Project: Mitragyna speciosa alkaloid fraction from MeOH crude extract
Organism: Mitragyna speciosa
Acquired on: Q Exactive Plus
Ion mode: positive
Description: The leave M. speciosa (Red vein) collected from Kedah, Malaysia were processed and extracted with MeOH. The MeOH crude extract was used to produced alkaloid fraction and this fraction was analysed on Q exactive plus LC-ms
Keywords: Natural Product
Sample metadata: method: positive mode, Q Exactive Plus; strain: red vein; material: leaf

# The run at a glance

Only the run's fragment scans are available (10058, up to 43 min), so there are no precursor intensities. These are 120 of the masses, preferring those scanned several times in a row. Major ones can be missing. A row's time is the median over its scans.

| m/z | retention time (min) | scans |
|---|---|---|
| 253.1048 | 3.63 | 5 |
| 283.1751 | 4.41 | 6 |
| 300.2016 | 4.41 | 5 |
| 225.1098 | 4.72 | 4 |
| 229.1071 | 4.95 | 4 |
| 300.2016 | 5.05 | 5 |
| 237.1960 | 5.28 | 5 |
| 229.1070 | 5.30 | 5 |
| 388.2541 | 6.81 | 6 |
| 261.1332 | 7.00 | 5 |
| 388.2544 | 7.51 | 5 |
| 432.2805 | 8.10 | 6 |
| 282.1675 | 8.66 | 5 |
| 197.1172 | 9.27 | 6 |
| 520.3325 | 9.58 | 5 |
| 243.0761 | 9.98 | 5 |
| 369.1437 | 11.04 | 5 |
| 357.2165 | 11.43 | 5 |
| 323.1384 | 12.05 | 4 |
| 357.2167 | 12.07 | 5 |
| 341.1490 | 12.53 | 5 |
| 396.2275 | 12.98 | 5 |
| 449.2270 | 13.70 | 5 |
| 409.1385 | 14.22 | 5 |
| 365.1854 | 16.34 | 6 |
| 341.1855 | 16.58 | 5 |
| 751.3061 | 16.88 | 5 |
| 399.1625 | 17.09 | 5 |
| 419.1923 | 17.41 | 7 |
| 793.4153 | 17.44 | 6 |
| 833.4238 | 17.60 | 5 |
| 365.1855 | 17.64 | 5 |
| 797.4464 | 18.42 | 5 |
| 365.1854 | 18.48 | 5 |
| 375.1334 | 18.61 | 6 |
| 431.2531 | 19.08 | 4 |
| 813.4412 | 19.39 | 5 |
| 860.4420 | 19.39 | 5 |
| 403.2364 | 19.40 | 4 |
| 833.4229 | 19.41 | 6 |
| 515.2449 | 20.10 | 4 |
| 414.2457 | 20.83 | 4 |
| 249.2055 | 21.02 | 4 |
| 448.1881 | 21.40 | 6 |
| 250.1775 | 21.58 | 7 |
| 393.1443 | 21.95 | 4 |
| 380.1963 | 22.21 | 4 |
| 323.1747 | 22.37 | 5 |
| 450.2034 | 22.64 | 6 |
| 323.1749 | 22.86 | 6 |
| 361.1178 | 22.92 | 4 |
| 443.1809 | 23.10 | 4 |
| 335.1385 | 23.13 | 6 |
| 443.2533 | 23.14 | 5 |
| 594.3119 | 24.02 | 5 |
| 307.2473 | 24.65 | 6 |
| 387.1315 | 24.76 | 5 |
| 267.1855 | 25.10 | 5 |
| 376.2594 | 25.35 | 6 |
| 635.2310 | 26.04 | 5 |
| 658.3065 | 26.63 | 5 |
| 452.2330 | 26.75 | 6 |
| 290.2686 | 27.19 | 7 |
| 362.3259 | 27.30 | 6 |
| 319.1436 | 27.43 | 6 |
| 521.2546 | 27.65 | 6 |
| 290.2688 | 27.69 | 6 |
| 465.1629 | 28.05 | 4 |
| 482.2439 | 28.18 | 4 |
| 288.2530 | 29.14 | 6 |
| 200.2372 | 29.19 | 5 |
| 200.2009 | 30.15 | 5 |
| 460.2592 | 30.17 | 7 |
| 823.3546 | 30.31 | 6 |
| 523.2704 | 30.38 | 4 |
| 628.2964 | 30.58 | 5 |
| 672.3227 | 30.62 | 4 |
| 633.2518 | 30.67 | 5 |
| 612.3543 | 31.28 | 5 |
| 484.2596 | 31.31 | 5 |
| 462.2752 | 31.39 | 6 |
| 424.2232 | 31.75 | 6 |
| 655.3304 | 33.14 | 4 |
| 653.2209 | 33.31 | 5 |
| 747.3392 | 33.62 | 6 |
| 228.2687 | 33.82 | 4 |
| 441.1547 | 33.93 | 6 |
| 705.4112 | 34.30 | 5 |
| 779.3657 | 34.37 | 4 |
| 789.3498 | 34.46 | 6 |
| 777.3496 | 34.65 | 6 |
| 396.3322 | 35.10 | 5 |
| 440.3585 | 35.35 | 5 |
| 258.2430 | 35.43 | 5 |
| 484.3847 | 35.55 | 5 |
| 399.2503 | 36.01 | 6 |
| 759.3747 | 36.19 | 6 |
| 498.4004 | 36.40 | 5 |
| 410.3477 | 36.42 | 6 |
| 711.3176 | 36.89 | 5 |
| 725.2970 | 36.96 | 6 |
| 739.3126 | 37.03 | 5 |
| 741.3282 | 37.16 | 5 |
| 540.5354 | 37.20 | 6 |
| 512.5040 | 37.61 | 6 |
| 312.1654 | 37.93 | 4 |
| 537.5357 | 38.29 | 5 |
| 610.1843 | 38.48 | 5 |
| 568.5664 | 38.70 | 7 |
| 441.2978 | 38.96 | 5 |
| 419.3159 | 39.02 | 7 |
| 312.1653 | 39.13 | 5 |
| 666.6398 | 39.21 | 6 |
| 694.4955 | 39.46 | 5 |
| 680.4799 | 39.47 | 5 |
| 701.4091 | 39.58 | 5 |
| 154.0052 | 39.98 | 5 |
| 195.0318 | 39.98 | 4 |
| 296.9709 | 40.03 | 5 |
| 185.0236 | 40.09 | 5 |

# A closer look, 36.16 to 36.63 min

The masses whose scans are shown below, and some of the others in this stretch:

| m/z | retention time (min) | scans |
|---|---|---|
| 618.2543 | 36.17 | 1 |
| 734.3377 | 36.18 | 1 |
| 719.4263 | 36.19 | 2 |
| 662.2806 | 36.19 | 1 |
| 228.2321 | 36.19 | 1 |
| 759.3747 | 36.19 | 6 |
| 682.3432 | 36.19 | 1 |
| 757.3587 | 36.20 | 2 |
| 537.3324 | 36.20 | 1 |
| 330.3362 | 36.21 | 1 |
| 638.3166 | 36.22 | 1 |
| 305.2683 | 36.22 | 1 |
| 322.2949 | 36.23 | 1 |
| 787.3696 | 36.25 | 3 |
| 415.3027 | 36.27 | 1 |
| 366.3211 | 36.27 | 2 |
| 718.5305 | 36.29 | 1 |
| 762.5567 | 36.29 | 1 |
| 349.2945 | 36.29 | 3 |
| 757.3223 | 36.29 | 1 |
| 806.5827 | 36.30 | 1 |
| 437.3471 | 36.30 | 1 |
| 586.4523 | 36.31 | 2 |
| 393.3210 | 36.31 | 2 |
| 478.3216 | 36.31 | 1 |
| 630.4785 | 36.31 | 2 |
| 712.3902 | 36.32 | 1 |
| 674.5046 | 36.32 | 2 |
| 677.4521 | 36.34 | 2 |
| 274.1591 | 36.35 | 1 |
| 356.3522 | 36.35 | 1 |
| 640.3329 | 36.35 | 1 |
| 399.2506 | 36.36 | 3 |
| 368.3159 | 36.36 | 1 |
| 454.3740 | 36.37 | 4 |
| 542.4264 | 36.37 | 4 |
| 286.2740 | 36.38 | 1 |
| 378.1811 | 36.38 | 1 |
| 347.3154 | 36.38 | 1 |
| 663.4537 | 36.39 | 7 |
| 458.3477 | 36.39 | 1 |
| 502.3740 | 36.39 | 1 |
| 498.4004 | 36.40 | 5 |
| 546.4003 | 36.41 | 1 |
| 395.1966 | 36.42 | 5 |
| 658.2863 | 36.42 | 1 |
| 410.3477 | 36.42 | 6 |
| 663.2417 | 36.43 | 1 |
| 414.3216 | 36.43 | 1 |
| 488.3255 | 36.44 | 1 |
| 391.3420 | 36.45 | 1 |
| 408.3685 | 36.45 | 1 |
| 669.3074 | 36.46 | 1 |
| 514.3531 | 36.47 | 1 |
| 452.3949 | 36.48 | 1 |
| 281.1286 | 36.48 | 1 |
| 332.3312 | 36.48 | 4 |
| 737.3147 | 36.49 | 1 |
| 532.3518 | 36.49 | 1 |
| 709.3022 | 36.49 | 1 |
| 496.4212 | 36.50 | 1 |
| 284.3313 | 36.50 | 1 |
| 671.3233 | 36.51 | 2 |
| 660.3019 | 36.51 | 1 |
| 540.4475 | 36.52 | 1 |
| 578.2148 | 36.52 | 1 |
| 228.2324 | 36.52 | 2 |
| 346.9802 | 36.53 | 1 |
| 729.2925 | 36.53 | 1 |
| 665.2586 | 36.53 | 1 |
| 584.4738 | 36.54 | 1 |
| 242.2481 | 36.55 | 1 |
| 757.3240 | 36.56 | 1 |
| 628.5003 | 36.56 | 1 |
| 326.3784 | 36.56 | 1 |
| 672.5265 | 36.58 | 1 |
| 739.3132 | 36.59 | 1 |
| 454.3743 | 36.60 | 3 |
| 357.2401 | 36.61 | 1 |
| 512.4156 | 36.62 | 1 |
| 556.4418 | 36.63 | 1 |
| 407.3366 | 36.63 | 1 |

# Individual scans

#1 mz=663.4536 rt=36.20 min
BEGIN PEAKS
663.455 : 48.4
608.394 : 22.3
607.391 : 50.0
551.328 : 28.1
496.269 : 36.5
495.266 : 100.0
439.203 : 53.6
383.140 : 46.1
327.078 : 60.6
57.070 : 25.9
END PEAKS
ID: C42H63O4P, seen as [M+H]+. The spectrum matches Tris(2,4-di-tert-butylphenyl)phosphate, CC(C)(C)c1ccc(OP(=O)(Oc2ccc(C(C)(C)C)cc2C(C)(C)C)Oc2ccc(C(C)(C)C)cc2C(C)(C)C)c(C(C)(C)C)c1 (MSI level 2). Belongs to Organic phosphoric acids and derivatives.
Peak assignments:
663.455 = C42H64O4P+ (precursor)
607.391 = C38H56O4P+
551.328 = C34H48O4P+
495.266 = C30H40O4P+
439.203 = C26H32O4P+
383.140 = C22H24O4P+
327.078 = C18H16O4P+

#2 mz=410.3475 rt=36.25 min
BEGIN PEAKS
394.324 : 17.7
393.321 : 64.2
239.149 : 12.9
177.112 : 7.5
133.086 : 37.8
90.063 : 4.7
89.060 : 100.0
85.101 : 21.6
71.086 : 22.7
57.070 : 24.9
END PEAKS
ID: [M+NH4]+ of C21H44O6; a weak lead is 2-[2-[2-[2-(2-undecoxyethoxy)ethoxy]ethoxy]ethoxy]ethanol, CCCCCCCCCCCOCCOCCOCCOCCOCCO or something close to it. Estimated probability 0.56. Class: Organooxygen compounds.
Peak assignments:
393.321 = C21H45O6+
239.149 = C10H23O6+
85.101 = C6H13+
71.086 = C5H11+
57.070 = C4H9+

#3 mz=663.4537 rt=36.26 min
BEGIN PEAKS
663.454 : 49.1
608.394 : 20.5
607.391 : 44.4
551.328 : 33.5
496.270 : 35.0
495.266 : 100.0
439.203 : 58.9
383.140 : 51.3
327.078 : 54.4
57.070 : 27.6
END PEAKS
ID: Neutral formula C42H63O4P ([M+H]+); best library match Tris(2,4-di-tert-butylphenyl)phosphate, SMILES CC(C)(C)c1ccc(OP(=O)(Oc2ccc(C(C)(C)C)cc2C(C)(C)C)Oc2ccc(C(C)(C)C)cc2C(C)(C)C)c(C(C)(C)C)c1. (Organic phosphoric acids and derivatives).
Peak assignments:
663.454 = C42H64O4P+ (precursor)
607.391 = C38H56O4P+
551.328 = C34H48O4P+
495.266 = C30H40O4P+
439.203 = C26H32O4P+
383.140 = C22H24O4P+
327.078 = C18H16O4P+

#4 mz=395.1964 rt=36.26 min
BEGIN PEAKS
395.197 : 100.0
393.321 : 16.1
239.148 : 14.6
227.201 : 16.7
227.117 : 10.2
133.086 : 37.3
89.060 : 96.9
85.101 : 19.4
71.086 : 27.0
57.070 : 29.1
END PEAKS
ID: Likely formula C23H26N2O4 ([M+H]+, ion C23H27N2O4+). Estimated probability 0.80.
Peak assignments:
395.197 = C23H27N2O4+ (precursor)
227.117 = C14H15N2O+
85.101 = C6H13+
71.086 = C5H11+
57.070 = C4H9+

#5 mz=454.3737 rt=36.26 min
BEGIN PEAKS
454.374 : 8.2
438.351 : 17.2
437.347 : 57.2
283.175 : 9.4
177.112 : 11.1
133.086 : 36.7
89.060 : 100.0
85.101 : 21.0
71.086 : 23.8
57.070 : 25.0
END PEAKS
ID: [M+NH4]+ of C23H48O7; a weak lead is CCCCCCCCCCCOCCOCCOCCOCCOCCOCCO or something close to it. Estimated probability 0.66. Class: Organooxygen compounds.
Peak assignments:
454.374 = C23H52NO7+ (precursor)
437.347 = C23H49O7+
283.175 = C12H27O7+
177.112 = C8H17O4+
133.086 = C6H13O3+
89.060 = C4H9O2+
85.101 = C6H13+
71.086 = C5H11+
57.070 = C4H9+

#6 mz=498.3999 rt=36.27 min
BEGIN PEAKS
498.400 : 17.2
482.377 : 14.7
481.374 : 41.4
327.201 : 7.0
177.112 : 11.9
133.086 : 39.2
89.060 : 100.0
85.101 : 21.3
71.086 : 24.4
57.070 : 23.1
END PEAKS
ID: [M+NH4]+ of C25H52O8; a weak lead is CCCCCCCCCCCOCCOCCOCCOCCOCCOCCOCCO or something close to it. Estimated probability 0.54. Class: Organooxygen compounds.
Peak assignments:
498.400 = C25H56NO8+ (precursor)
481.374 = C25H53O8+
327.201 = C14H31O8+
177.112 = C8H17O4+
133.086 = C6H13O3+
89.060 = C4H9O2+
85.101 = C6H13+
71.086 = C5H11+
57.070 = C4H9+

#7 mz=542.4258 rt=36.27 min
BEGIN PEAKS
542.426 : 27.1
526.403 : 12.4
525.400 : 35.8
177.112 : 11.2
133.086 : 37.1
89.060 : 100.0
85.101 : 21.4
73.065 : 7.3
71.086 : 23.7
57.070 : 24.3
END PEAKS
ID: [M+NH4]+ of C27H56O9; a weak lead is CCCCCCCCCCCOCCOCCOCCOCCOCCOCCOCCOCCO or something close to it. Estimated probability 0.59. Class: Organooxygen compounds.
Peak assignments:
542.426 = C27H60NO9+ (precursor)
525.400 = C27H57O9+
177.112 = C8H17O4+
133.086 = C6H13O3+
89.060 = C4H9O2+
85.101 = C6H13+
73.065 = C4H9O+
71.086 = C5H11+
57.070 = C4H9+

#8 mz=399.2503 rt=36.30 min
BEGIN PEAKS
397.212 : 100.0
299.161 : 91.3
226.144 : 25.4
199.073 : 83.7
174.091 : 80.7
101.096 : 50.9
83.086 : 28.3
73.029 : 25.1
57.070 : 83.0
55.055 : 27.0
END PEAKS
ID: Composition C18H40O7P+; not identified further. Estimated probability 0.96.
Peak assignments:
299.161 = C12H28O6P+
199.073 = C6H16O5P+
101.096 = C6H13O+
83.086 = C6H11+
73.029 = C3H5O2+
57.070 = C4H9+
55.055 = C4H7+

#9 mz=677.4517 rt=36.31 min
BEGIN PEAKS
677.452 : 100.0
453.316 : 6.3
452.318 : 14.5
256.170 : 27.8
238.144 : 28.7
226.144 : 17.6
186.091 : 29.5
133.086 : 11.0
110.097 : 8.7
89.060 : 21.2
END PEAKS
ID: Low-mass fragments fit 110.097 C7H12N+, 89.060 C4H9O2+. Commonly read as 89.060 (polyethylene glycol unit), though other structures fit.

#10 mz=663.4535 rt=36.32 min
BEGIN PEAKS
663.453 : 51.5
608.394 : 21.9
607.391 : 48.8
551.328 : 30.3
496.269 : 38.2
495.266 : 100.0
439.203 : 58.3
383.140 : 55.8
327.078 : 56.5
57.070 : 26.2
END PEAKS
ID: Putatively Tris(2,4-di-tert-butylphenyl)phosphate (C42H63O4P, [M+H]+): CC(C)(C)c1ccc(OP(=O)(Oc2ccc(C(C)(C)C)cc2C(C)(C)C)Oc2ccc(C(C)(C)C)cc2C(C)(C)C)c(C(C)(C)C)c1. (Organic acids and derivatives / Organic phosphoric acids and derivatives).
Peak assignments:
663.453 = C42H64O4P+ (precursor)
607.391 = C38H56O4P+
551.328 = C34H48O4P+
495.266 = C30H40O4P+
439.203 = C26H32O4P+
383.140 = C22H24O4P+
327.078 = C18H16O4P+

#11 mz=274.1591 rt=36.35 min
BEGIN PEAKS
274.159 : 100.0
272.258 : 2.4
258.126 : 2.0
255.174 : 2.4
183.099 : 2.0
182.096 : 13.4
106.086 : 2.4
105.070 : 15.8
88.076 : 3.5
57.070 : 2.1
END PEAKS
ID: Likely formula C20H19N ([M+H]+, ion C20H20N+). Estimated probability 0.85.
Peak assignments:
274.159 = C20H20N+ (precursor)
258.126 = C19H16N+
182.096 = C13H12N+
105.070 = C8H9+
57.070 = C4H9+

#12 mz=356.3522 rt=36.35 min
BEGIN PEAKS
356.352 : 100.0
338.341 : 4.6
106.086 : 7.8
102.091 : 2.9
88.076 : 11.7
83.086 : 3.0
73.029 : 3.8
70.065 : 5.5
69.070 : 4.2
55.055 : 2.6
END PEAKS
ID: [M+H]+ of C22H45NO2; a weak lead is n-oleyldiethanolamine, CCCCCCCCC=CCCCCCCCCN(CCO)CCO or something close to it. Estimated probability 0.70.
Peak assignments:
356.352 = C22H46NO2+ (precursor)
338.341 = C22H44NO+
106.086 = C4H12NO2+
102.091 = C5H12NO+
88.076 = C4H10NO+
83.086 = C6H11+
73.029 = C3H5O2+
70.065 = C4H8N+
69.070 = C5H9+
55.055 = C4H7+

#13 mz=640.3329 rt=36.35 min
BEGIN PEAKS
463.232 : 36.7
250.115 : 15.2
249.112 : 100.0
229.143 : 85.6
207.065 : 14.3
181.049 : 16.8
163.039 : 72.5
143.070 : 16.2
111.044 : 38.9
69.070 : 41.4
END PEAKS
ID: Low-mass fragments fit 69.070 C5H9+.

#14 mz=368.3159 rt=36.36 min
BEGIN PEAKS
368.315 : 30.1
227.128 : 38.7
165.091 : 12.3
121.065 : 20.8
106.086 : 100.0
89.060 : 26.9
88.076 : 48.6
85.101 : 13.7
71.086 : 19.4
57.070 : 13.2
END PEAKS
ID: Tentative composition C22H42NO3+. This spectrum alone may not be enough to confirm it. Estimated probability 0.64.
Peak assignments:
368.315 = C22H42NO3+ (precursor)
165.091 = C10H13O2+
121.065 = C8H9O+
106.086 = C4H12NO2+
88.076 = C4H10NO+
85.101 = C6H13+
71.086 = C5H11+
57.070 = C4H9+

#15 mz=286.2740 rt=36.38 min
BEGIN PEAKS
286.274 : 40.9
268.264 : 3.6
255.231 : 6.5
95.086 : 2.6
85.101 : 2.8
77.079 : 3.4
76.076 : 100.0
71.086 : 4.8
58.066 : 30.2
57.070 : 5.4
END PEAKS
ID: [M+H]+ of C17H35NO2; a weak lead is N-(2-hydroxypropyl)tetradecanamide, CCCCCCCCCCCCCC(=O)NCC(C)O or something close to it. Estimated probability 0.58. Class: Fatty Acyls.
Peak assignments:
286.274 = C17H36NO2+ (precursor)
255.231 = C16H31O2+
76.076 = C3H10NO+
71.086 = C5H11+
58.066 = C3H8N+
57.070 = C4H9+

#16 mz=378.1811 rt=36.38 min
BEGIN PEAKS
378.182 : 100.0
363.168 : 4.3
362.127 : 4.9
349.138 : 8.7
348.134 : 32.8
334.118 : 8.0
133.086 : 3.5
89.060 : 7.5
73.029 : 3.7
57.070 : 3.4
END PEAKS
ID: Likely formula C22H23N3O3 ([M+H]+, ion C22H24N3O3+). Estimated probability 0.76.
Peak assignments:
378.182 = C22H24N3O3+ (precursor)
348.134 = C20H18N3O3+
334.118 = C19H16N3O3+
73.029 = C3H5O2+
57.070 = C4H9+

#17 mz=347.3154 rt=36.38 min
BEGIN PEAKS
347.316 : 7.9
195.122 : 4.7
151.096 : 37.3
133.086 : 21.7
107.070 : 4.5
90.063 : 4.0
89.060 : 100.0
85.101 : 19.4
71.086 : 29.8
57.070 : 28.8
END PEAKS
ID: [M+H]+ of C20H42O4; a weak lead is 2-[2-(2-tetradecoxyethoxy)ethoxy]ethanol, CCCCCCCCCCCCCCOCCOCCOCCO or something close to it. Estimated probability 0.52.
Possible structures for C20H42O4 [M+H]+ (probability):
2-[2-(2-tetradecoxyethoxy)ethoxy]ethanol, CCCCCCCCCCCCCCOCCOCCOCCO, p=0.41
not listed, p=0.59
Peak assignments:
347.316 = C20H43O4+ (precursor)
151.096 = C6H15O4+
107.070 = C4H11O3+
85.101 = C6H13+
71.086 = C5H11+
57.070 = C4H9+

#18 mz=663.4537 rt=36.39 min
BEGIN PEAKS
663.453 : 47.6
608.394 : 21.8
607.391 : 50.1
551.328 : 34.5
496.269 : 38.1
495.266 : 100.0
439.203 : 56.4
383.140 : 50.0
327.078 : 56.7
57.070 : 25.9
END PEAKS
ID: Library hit: Tris(2,4-di-tert-butylphenyl)phosphate; C42H63O4P; [M+H]+; CC(C)(C)c1ccc(OP(=O)(Oc2ccc(C(C)(C)C)cc2C(C)(C)C)Oc2ccc(C(C)(C)C)cc2C(C)(C)C)c(C(C)(C)C)c1.
Peak assignments:
663.453 = C42H64O4P+ (precursor)
607.391 = C38H56O4P+
551.328 = C34H48O4P+
495.266 = C30H40O4P+
439.203 = C26H32O4P+
383.140 = C22H24O4P+
327.078 = C18H16O4P+

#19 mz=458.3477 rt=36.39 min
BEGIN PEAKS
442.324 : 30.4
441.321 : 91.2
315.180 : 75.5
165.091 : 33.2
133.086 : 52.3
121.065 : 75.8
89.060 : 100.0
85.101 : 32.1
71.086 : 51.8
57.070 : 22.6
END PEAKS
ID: Likely formula C25H44O6 ([M+NH4]+, ion C25H48NO6+). Estimated probability 0.97. Class: Benzene and substituted derivatives.
Possible structures for C25H44O6 [M+NH4]+ (probability):
CCCCCCC(C)(C)c1ccc(OCCOCCOCCOCCOCCO)cc1, p=0.28
CCCCCCCCCc1ccc(OCCOCCOCCOCCOCCO)cc1, p=0.14
not listed, p=0.58
Peak assignments:
441.321 = C25H45O6+
315.180 = C16H27O6+
165.091 = C10H13O2+
121.065 = C8H9O+
85.101 = C6H13+
71.086 = C5H11+
57.070 = C4H9+

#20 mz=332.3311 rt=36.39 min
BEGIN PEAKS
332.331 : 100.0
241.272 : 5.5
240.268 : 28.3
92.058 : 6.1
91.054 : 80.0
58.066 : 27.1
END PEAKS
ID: Composition C23H42N+; not identified further. Estimated probability 1.00.
Peak assignments:
332.331 = C23H42N+ (precursor)
240.268 = C16H34N+
91.054 = C7H7+
58.066 = C3H8N+

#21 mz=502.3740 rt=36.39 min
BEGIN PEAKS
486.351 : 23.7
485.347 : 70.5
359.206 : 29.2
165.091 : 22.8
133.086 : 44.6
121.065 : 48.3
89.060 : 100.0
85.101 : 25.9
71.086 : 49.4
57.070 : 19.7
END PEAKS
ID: Likely formula C27H48O7 ([M+NH4]+, ion C27H52NO7+). Estimated probability 0.96. Class: Benzene and substituted derivatives.
Possible structures for C27H48O7 [M+NH4]+ (probability):
CCCCCCC(C)(C)c1ccc(OCCOCCOCCOCCOCCOCCO)cc1, p=0.21
CCCCCCCCCc1ccc(OCCOCCOCCOCCOCCOCCO)cc1, p=0.14
not listed, p=0.65
Peak assignments:
485.347 = C27H49O7+
359.206 = C18H31O7+
165.091 = C10H13O2+
121.065 = C8H9O+
85.101 = C6H13+
71.086 = C5H11+
57.070 = C4H9+

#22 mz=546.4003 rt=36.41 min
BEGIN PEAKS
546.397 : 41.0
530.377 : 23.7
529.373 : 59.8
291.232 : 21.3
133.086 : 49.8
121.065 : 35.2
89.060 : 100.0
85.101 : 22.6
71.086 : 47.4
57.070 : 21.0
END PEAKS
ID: Tentatively CCCCCCCCCc1ccc(OCCOCCOCCOCCOCCOCCOCCO)cc1 (C29H52O8, [M+NH4]+). Estimated probability 0.55. Class: Phenol ethers.
Possible structures for C29H52O8 [M+NH4]+ (probability):
CCCCCCCCCc1ccc(OCCOCCOCCOCCOCCOCCOCCO)cc1, p=0.55
CCCCCCC(C)(C)c1ccc(OCCOCCOCCOCCOCCOCCOCCO)cc1, p=0.09
CCC(C)CCC(CC)c1ccc(OCCOCCOCCOCCOCCOCCOCCO)cc1, p=0.04
not listed, p=0.32
Peak assignments:
546.397 = C29H56NO8+ (precursor)
529.373 = C29H53O8+
291.232 = C19H31O2+
121.065 = C8H9O+
85.101 = C6H13+
71.086 = C5H11+
57.070 = C4H9+

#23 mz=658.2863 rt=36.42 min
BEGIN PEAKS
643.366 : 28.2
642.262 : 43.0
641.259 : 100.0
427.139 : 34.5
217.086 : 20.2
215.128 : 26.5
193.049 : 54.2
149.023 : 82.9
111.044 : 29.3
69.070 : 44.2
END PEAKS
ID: Losses from the precursor: NH3 to 641.259. Low-mass fragments fit 69.070 C5H9+.

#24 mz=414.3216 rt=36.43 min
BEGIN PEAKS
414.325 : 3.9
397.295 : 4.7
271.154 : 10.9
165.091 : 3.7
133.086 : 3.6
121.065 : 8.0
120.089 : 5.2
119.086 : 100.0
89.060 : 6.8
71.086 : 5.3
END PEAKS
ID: Tentative composition C23H44NO5+. Estimated probability 0.81.
Peak assignments:
414.325 = C23H44NO5+ (precursor)
397.295 = C23H41O5+
271.154 = C14H23O5+
121.065 = C8H9O+
119.086 = C9H11+
71.086 = C5H11+

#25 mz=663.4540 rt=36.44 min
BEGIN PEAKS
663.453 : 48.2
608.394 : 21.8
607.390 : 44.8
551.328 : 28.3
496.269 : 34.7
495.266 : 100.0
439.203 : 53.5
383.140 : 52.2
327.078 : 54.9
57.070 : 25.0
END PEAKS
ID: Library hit: Tris(2,4-di-tert-butylphenyl)phosphate; C42H63O4P; [M+H]+; CC(C)(C)c1ccc(OP(=O)(Oc2ccc(C(C)(C)C)cc2C(C)(C)C)Oc2ccc(C(C)(C)C)cc2C(C)(C)C)c(C(C)(C)C)c1. Belongs to Organic phosphoric acids and derivatives.
Peak assignments:
663.453 = C42H64O4P+ (precursor)
607.390 = C38H56O4P+
551.328 = C34H48O4P+
495.266 = C30H40O4P+
439.203 = C26H32O4P+
383.140 = C22H24O4P+
327.078 = C18H16O4P+

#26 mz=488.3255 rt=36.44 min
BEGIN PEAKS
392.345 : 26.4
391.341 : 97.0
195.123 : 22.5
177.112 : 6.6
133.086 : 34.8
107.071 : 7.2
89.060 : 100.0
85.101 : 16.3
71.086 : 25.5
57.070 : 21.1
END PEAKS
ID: Likely CCCCCCCCCCCCCCOCCOCCOCCOCCOS(=O)(=O)O or a close isomer (C22H46O8S, [M+NH4]+). Estimated probability 0.72. Class: Organic sulfuric acids and derivatives.
Peak assignments:
391.341 = C22H47O5+
195.123 = C8H19O5+
177.112 = C8H17O4+
133.086 = C6H13O3+
107.071 = C4H11O3+
89.060 = C4H9O2+
85.101 = C6H13+
71.086 = C5H11+
57.070 = C4H9+

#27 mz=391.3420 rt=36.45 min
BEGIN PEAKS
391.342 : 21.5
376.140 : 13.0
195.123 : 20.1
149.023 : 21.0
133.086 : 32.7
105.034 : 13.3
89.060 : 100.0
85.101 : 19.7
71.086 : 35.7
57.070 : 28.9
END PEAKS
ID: Composition C22H47O5+; not identified further. Estimated probability 1.00. Class: Organooxygen compounds.
Peak assignments:
391.342 = C22H47O5+ (precursor)
195.123 = C8H19O5+
85.101 = C6H13+
71.086 = C5H11+
57.070 = C4H9+

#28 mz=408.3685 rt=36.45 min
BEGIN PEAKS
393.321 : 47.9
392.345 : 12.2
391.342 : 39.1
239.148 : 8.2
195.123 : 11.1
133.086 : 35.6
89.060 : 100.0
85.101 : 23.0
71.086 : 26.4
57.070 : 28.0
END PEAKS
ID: [M+NH4]+ of C22H46O5; a weak lead is 2-[2-[2-(2-tetradecoxyethoxy)ethoxy]ethoxy]ethanol, CCCCCCCCCCCCCCOCCOCCOCCOCCO or something close to it. Estimated probability 0.52. Class: Organooxygen compounds.
Possible structures for C22H46O5 [M+NH4]+ (probability):
2-[2-[2-(2-tetradecoxyethoxy)ethoxy]ethoxy]ethanol, CCCCCCCCCCCCCCOCCOCCOCCOCCO, p=0.39
not listed, p=0.61
Peak assignments:
391.342 = C22H47O5+
195.123 = C8H19O5+
85.101 = C6H13+
71.086 = C5H11+
57.070 = C4H9+

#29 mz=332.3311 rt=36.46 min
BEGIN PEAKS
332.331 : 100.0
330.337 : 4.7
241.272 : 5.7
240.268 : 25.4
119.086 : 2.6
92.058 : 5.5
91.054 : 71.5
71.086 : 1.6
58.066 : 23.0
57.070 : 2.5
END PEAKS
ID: Composition C23H42N+; not identified further. Estimated probability 1.00. Class: Benzene and substituted derivatives.
Peak assignments:
332.331 = C23H42N+ (precursor)
240.268 = C16H34N+
91.054 = C7H7+
58.066 = C3H8N+

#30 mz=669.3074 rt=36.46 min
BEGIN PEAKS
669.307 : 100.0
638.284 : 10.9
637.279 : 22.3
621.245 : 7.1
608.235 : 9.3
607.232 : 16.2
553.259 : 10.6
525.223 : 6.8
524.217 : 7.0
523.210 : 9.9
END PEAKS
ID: Losses from the precursor: CH4O to 637.279.

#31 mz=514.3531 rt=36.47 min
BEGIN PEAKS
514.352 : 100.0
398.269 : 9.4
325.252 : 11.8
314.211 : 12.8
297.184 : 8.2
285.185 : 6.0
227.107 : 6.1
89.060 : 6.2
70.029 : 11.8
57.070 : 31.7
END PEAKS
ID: Tentative composition C31H48NO5+. Estimated probability 0.78.
Peak assignments:
514.352 = C31H48NO5+ (precursor)
398.269 = C25H36NO3+
325.252 = C23H33O+
314.211 = C20H28NO2+
297.184 = C20H25O2+
285.185 = C19H25O2+
227.107 = C15H15O2+
70.029 = C3H4NO+
57.070 = C4H9+

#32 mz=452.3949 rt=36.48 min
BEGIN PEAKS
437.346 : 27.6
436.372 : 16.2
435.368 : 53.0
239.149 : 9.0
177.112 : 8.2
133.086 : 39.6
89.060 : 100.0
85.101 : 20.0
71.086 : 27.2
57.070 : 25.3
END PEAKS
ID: [M+NH4]+ of C24H50O6; a weak lead is CCCCCCCCCCCCCCOCCOCCOCCOCCOCCO or something close to it. Estimated probability 0.52. Class: Organooxygen compounds.
Possible structures for C24H50O6 [M+NH4]+ (probability):
CCCCCCCCCCCCCCOCCOCCOCCOCCOCCO, p=0.33
not listed, p=0.67
Peak assignments:
435.368 = C24H51O6+
239.149 = C10H23O6+
85.101 = C6H13+
71.086 = C5H11+
57.070 = C4H9+

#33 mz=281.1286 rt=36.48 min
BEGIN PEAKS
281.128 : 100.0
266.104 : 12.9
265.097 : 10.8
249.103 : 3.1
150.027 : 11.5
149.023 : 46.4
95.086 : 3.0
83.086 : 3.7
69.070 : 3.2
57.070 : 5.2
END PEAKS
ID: Tentative composition C17H17N2O2+.

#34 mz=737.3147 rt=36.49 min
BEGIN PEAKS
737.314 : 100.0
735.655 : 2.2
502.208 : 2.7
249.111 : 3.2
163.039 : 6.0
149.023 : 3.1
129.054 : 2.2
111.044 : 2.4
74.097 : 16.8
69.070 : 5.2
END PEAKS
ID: Low-mass fragments fit 74.097 C4H12N+, 69.070 C5H9+.

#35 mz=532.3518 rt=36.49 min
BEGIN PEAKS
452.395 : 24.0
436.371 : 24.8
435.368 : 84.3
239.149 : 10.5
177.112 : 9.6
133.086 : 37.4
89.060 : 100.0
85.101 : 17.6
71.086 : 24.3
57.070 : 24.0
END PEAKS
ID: [M+NH4]+ of C24H50O9S; a weak lead is CCCCCCCCCCCCCCOCCOCCOCCOCCOCCOS(=O)(=O)O or something close to it. Estimated probability 0.66.
Peak assignments:
435.368 = C24H51O6+
239.149 = C10H23O6+
177.112 = C8H17O4+
133.086 = C6H13O3+
89.060 = C4H9O2+
85.101 = C6H13+
71.086 = C5H11+
57.070 = C4H9+

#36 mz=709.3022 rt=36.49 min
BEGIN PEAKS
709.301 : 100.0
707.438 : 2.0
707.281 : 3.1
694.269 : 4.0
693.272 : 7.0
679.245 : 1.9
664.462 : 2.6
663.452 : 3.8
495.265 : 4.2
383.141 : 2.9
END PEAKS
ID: Not annotated.

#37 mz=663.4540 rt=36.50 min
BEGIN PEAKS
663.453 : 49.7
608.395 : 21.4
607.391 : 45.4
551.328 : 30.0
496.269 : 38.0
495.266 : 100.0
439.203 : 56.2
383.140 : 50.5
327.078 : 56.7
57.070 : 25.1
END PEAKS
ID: [M+H]+, C42H63O4P, CC(C)(C)c1ccc(OP(=O)(Oc2ccc(C(C)(C)C)cc2C(C)(C)C)Oc2ccc(C(C)(C)C)cc2C(C)(C)C)c(C(C)(C)C)c1, Tris(2,4-di-tert-butylphenyl)phosphate [level 2]. Belongs to Organic phosphoric acids and derivatives.
Peak assignments:
663.453 = C42H64O4P+ (precursor)
607.391 = C38H56O4P+
551.328 = C34H48O4P+
495.266 = C30H40O4P+
439.203 = C26H32O4P+
383.140 = C22H24O4P+
327.078 = C18H16O4P+

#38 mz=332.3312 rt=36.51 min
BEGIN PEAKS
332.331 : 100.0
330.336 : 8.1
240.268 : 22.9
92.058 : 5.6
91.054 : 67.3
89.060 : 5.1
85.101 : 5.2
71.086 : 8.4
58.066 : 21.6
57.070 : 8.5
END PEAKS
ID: [M]+ of C23H42N: Benzyl-dimethyl-tetradecylammonium, CCCCCCCCCCCCCC[N+](C)(C)Cc1ccccc1, or an isomer much like it. Estimated probability 0.93. Class: Benzene and substituted derivatives.
Peak assignments:
332.331 = C23H42N+ (precursor)
240.268 = C16H34N+
91.054 = C7H7+
85.101 = C6H13+
71.086 = C5H11+
58.066 = C3H8N+
57.070 = C4H9+

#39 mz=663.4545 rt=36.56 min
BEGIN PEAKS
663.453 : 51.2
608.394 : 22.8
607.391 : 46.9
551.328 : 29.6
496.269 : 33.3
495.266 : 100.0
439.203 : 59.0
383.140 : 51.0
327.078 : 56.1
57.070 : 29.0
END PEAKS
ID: Level 2: Tris(2,4-di-tert-butylphenyl)phosphate | C42H63O4P | [M+H]+ | CC(C)(C)c1cc(C(C)(C)C)ccc1OP(=O)(Oc1ccc(C(C)(C)C)cc1C(C)(C)C)Oc1ccc(C(C)(C)C)cc1C(C)(C)C. Belongs to Organic phosphoric acids and derivatives.
Peak assignments:
663.453 = C42H64O4P+ (precursor)
607.391 = C38H56O4P+
551.328 = C34H48O4P+
495.266 = C30H40O4P+
439.203 = C26H32O4P+
383.140 = C22H24O4P+
327.078 = C18H16O4P+

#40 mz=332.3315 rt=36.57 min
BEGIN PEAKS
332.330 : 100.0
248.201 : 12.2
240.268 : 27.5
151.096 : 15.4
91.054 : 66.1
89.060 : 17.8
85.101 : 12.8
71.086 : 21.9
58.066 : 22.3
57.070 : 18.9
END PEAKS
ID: [M]+ of C23H42N: Benzyl-dimethyl-tetradecylammonium, CCCCCCCCCCCCCC[N+](C)(C)Cc1ccccc1, or an isomer much like it. Estimated probability 0.91. Class: Benzene and substituted derivatives.
Peak assignments:
332.330 = C23H42N+ (precursor)
240.268 = C16H34N+
91.054 = C7H7+
85.101 = C6H13+
71.086 = C5H11+
58.066 = C3H8N+
57.070 = C4H9+

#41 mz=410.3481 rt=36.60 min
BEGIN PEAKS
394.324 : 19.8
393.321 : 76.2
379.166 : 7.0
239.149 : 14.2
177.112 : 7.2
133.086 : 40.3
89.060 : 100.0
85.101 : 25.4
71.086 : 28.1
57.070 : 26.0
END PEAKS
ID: [M+NH4]+ of C21H44O6; a weak lead is 2-[2-[2-[2-(2-undecoxyethoxy)ethoxy]ethoxy]ethoxy]ethanol, CCCCCCCCCCCOCCOCCOCCOCCOCCO or something close to it. Estimated probability 0.55. Class: Organooxygen compounds.
Peak assignments:
393.321 = C21H45O6+
239.149 = C10H23O6+
85.101 = C6H13+
71.086 = C5H11+
57.070 = C4H9+

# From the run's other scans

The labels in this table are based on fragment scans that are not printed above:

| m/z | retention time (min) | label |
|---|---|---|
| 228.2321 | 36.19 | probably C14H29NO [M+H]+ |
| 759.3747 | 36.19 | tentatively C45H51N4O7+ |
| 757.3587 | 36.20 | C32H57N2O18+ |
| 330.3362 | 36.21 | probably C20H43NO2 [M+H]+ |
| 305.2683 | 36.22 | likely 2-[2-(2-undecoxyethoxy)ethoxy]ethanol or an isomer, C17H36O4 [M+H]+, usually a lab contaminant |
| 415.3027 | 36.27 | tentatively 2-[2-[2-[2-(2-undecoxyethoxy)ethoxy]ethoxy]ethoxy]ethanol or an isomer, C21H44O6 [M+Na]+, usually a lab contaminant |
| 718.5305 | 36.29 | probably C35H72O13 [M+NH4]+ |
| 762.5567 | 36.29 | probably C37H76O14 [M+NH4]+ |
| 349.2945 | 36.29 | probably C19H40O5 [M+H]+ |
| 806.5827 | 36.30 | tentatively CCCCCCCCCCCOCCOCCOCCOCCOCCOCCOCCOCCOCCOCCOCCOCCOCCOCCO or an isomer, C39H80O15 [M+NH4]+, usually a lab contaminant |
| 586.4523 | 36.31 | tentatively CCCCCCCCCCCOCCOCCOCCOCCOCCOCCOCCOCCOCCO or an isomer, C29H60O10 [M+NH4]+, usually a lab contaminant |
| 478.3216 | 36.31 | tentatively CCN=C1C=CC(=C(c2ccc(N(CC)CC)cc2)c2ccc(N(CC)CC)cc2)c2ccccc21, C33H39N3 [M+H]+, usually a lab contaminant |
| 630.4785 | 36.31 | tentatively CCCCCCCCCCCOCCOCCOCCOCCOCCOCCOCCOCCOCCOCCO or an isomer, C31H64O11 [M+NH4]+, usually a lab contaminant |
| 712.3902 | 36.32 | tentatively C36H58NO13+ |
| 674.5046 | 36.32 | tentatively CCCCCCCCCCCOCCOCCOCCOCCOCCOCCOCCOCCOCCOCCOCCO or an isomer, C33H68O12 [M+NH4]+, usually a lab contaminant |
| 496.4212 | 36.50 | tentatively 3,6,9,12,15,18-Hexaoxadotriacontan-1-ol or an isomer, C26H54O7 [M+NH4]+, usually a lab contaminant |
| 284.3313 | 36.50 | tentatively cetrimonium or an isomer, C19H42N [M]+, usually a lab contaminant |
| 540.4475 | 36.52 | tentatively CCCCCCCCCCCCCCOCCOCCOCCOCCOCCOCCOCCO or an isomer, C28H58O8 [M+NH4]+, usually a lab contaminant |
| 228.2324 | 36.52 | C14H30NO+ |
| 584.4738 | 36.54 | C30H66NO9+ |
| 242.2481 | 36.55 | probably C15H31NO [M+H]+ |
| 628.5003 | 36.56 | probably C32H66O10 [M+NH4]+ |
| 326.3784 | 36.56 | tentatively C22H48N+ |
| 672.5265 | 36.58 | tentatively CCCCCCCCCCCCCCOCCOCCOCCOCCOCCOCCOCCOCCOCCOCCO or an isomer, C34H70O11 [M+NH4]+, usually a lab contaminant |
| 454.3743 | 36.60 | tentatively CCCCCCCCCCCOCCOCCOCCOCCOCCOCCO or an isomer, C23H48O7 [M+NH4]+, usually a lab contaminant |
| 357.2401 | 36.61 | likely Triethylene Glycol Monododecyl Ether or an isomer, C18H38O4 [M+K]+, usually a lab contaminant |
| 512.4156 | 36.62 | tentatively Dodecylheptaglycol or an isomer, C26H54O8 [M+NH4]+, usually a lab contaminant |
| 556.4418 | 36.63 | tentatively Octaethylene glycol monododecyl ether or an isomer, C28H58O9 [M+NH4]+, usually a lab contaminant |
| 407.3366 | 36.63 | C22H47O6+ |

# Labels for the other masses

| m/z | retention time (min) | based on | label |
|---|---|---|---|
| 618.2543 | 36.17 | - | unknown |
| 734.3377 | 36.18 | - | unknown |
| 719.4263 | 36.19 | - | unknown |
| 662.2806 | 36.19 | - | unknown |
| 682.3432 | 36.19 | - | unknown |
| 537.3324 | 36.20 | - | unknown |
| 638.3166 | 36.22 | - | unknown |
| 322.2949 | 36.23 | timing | probably [M+NH4]+ of the molecule that gives 305.2683 (likely 2-[2-(2-undecoxyethoxy)ethoxy]ethanol or an isomer), usually a lab contaminant |
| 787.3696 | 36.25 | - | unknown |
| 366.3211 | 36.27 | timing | probably [M+NH4]+ of the molecule that gives 349.2945 (C19H40O5) |
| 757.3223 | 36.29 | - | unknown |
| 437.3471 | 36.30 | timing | probably [M+H]+ of the molecule that gives 454.3740 (tentatively CCCCCCCCCCCOCCOCCOCCOCCOCCOCCO or an isomer), usually a lab contaminant |
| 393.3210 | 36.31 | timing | probably [M+H]+ of the molecule that gives 415.3027 (C21H44O6), usually a lab contaminant |
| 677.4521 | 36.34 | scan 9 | unknown |
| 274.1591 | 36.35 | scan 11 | probably C20H19N [M+H]+ |
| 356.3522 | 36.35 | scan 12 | tentatively n-oleyldiethanolamine or an isomer, C22H45NO2 [M+H]+, usually a lab contaminant |
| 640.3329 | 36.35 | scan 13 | unknown |
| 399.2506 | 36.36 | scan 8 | C18H40O7P+ |
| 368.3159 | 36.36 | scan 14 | tentatively C22H42NO3+ |
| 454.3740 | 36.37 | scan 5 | tentatively CCCCCCCCCCCOCCOCCOCCOCCOCCOCCO or an isomer, C23H48O7 [M+NH4]+, usually a lab contaminant |
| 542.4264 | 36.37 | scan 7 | tentatively CCCCCCCCCCCOCCOCCOCCOCCOCCOCCOCCOCCO or an isomer, C27H56O9 [M+NH4]+, usually a lab contaminant |
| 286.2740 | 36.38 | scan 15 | tentatively N-(2-hydroxypropyl)tetradecanamide or an isomer, C17H35NO2 [M+H]+, usually a lab contaminant |
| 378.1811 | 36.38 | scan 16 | probably C22H23N3O3 [M+H]+ |
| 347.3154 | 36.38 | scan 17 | tentatively 2-[2-(2-tetradecoxyethoxy)ethoxy]ethanol or an isomer, C20H42O4 [M+H]+, usually a lab contaminant |
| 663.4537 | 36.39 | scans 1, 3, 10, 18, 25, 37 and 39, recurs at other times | putatively Tris(2,4-di-tert-butylphenyl)phosphate, C42H63O4P [M+H]+, usually a lab contaminant (perhaps background, or a peak's tail) |
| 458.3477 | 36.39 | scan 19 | probably C25H44O6 [M+NH4]+ |
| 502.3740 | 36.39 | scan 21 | probably C27H48O7 [M+NH4]+ |
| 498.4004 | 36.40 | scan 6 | tentatively CCCCCCCCCCCOCCOCCOCCOCCOCCOCCOCCO or an isomer, C25H52O8 [M+NH4]+, usually a lab contaminant |
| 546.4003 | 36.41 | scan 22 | tentatively CCCCCCCCCc1ccc(OCCOCCOCCOCCOCCOCCOCCO)cc1, C29H52O8 [M+NH4]+, usually a lab contaminant |
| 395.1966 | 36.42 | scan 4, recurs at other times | probably C23H26N2O4 [M+H]+ (perhaps background, or a peak's tail) |
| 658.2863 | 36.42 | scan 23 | unknown |
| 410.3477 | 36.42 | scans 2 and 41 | tentatively 2-[2-[2-[2-(2-undecoxyethoxy)ethoxy]ethoxy]ethoxy]ethanol or an isomer, C21H44O6 [M+NH4]+, usually a lab contaminant |
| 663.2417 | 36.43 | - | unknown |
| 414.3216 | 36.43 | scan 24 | tentatively C23H44NO5+ |
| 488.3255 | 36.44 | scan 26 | likely CCCCCCCCCCCCCCOCCOCCOCCOCCOS(=O)(=O)O or an isomer, C22H46O8S [M+NH4]+, usually a lab contaminant |
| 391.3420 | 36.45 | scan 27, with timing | probably [M+H]+ of the molecule that gives 408.3685 (C22H46O5), usually a lab contaminant |
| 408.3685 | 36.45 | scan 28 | tentatively 2-[2-[2-(2-tetradecoxyethoxy)ethoxy]ethoxy]ethanol or an isomer, C22H46O5 [M+NH4]+, usually a lab contaminant |
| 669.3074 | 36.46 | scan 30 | unknown |
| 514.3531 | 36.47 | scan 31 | tentatively C31H48NO5+ |
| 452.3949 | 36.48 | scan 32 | tentatively CCCCCCCCCCCCCCOCCOCCOCCOCCOCCO or an isomer, C24H50O6 [M+NH4]+, usually a lab contaminant |
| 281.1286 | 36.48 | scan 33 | tentatively C17H17N2O2+ |
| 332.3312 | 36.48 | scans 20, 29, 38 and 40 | Benzyl-dimethyl-tetradecylammonium or an isomer, C23H42N [M]+, usually a lab contaminant |
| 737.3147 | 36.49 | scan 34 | unknown |
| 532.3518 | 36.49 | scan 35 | tentatively CCCCCCCCCCCCCCOCCOCCOCCOCCOCCOS(=O)(=O)O or an isomer, C24H50O9S [M+NH4]+, usually a lab contaminant |
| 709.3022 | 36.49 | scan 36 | unknown |
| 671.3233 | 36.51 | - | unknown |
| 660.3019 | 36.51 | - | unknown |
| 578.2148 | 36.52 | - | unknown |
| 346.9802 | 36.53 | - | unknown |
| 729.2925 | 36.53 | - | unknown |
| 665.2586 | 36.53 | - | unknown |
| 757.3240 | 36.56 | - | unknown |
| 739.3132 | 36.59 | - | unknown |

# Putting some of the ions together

- At 36.22 min, 2 masses probably come from one molecule, likely 2-[2-(2-undecoxyethoxy)ethoxy]ethanol or an isomer (C17H36O4), usually a lab contaminant: 305.2683 [M+H]+ and 322.2949 [M+NH4]+.
- At 36.27 min, 2 masses probably come from one molecule, tentatively 2-[2-[2-[2-(2-undecoxyethoxy)ethoxy]ethoxy]ethoxy]ethanol or an isomer (C21H44O6), usually a lab contaminant: 415.3027 [M+Na]+ and 393.3210 [M+H]+.
- At 36.29 min, 2 masses probably come from one molecule, C19H40O5: 349.2945 [M+H]+ and 366.3211 [M+NH4]+.
- At 36.37 min, 2 masses probably come from one molecule, tentatively CCCCCCCCCCCOCCOCCOCCOCCOCCOCCO or an isomer (C23H48O7), usually a lab contaminant: 454.3740 [M+NH4]+ and 437.3471 [M+H]+.
- At 36.45 min, 2 masses probably come from one molecule, tentatively 2-[2-[2-(2-tetradecoxyethoxy)ethoxy]ethoxy]ethanol or an isomer (C22H46O5), usually a lab contaminant: 408.3685 [M+NH4]+ and 391.3420 [M+H]+.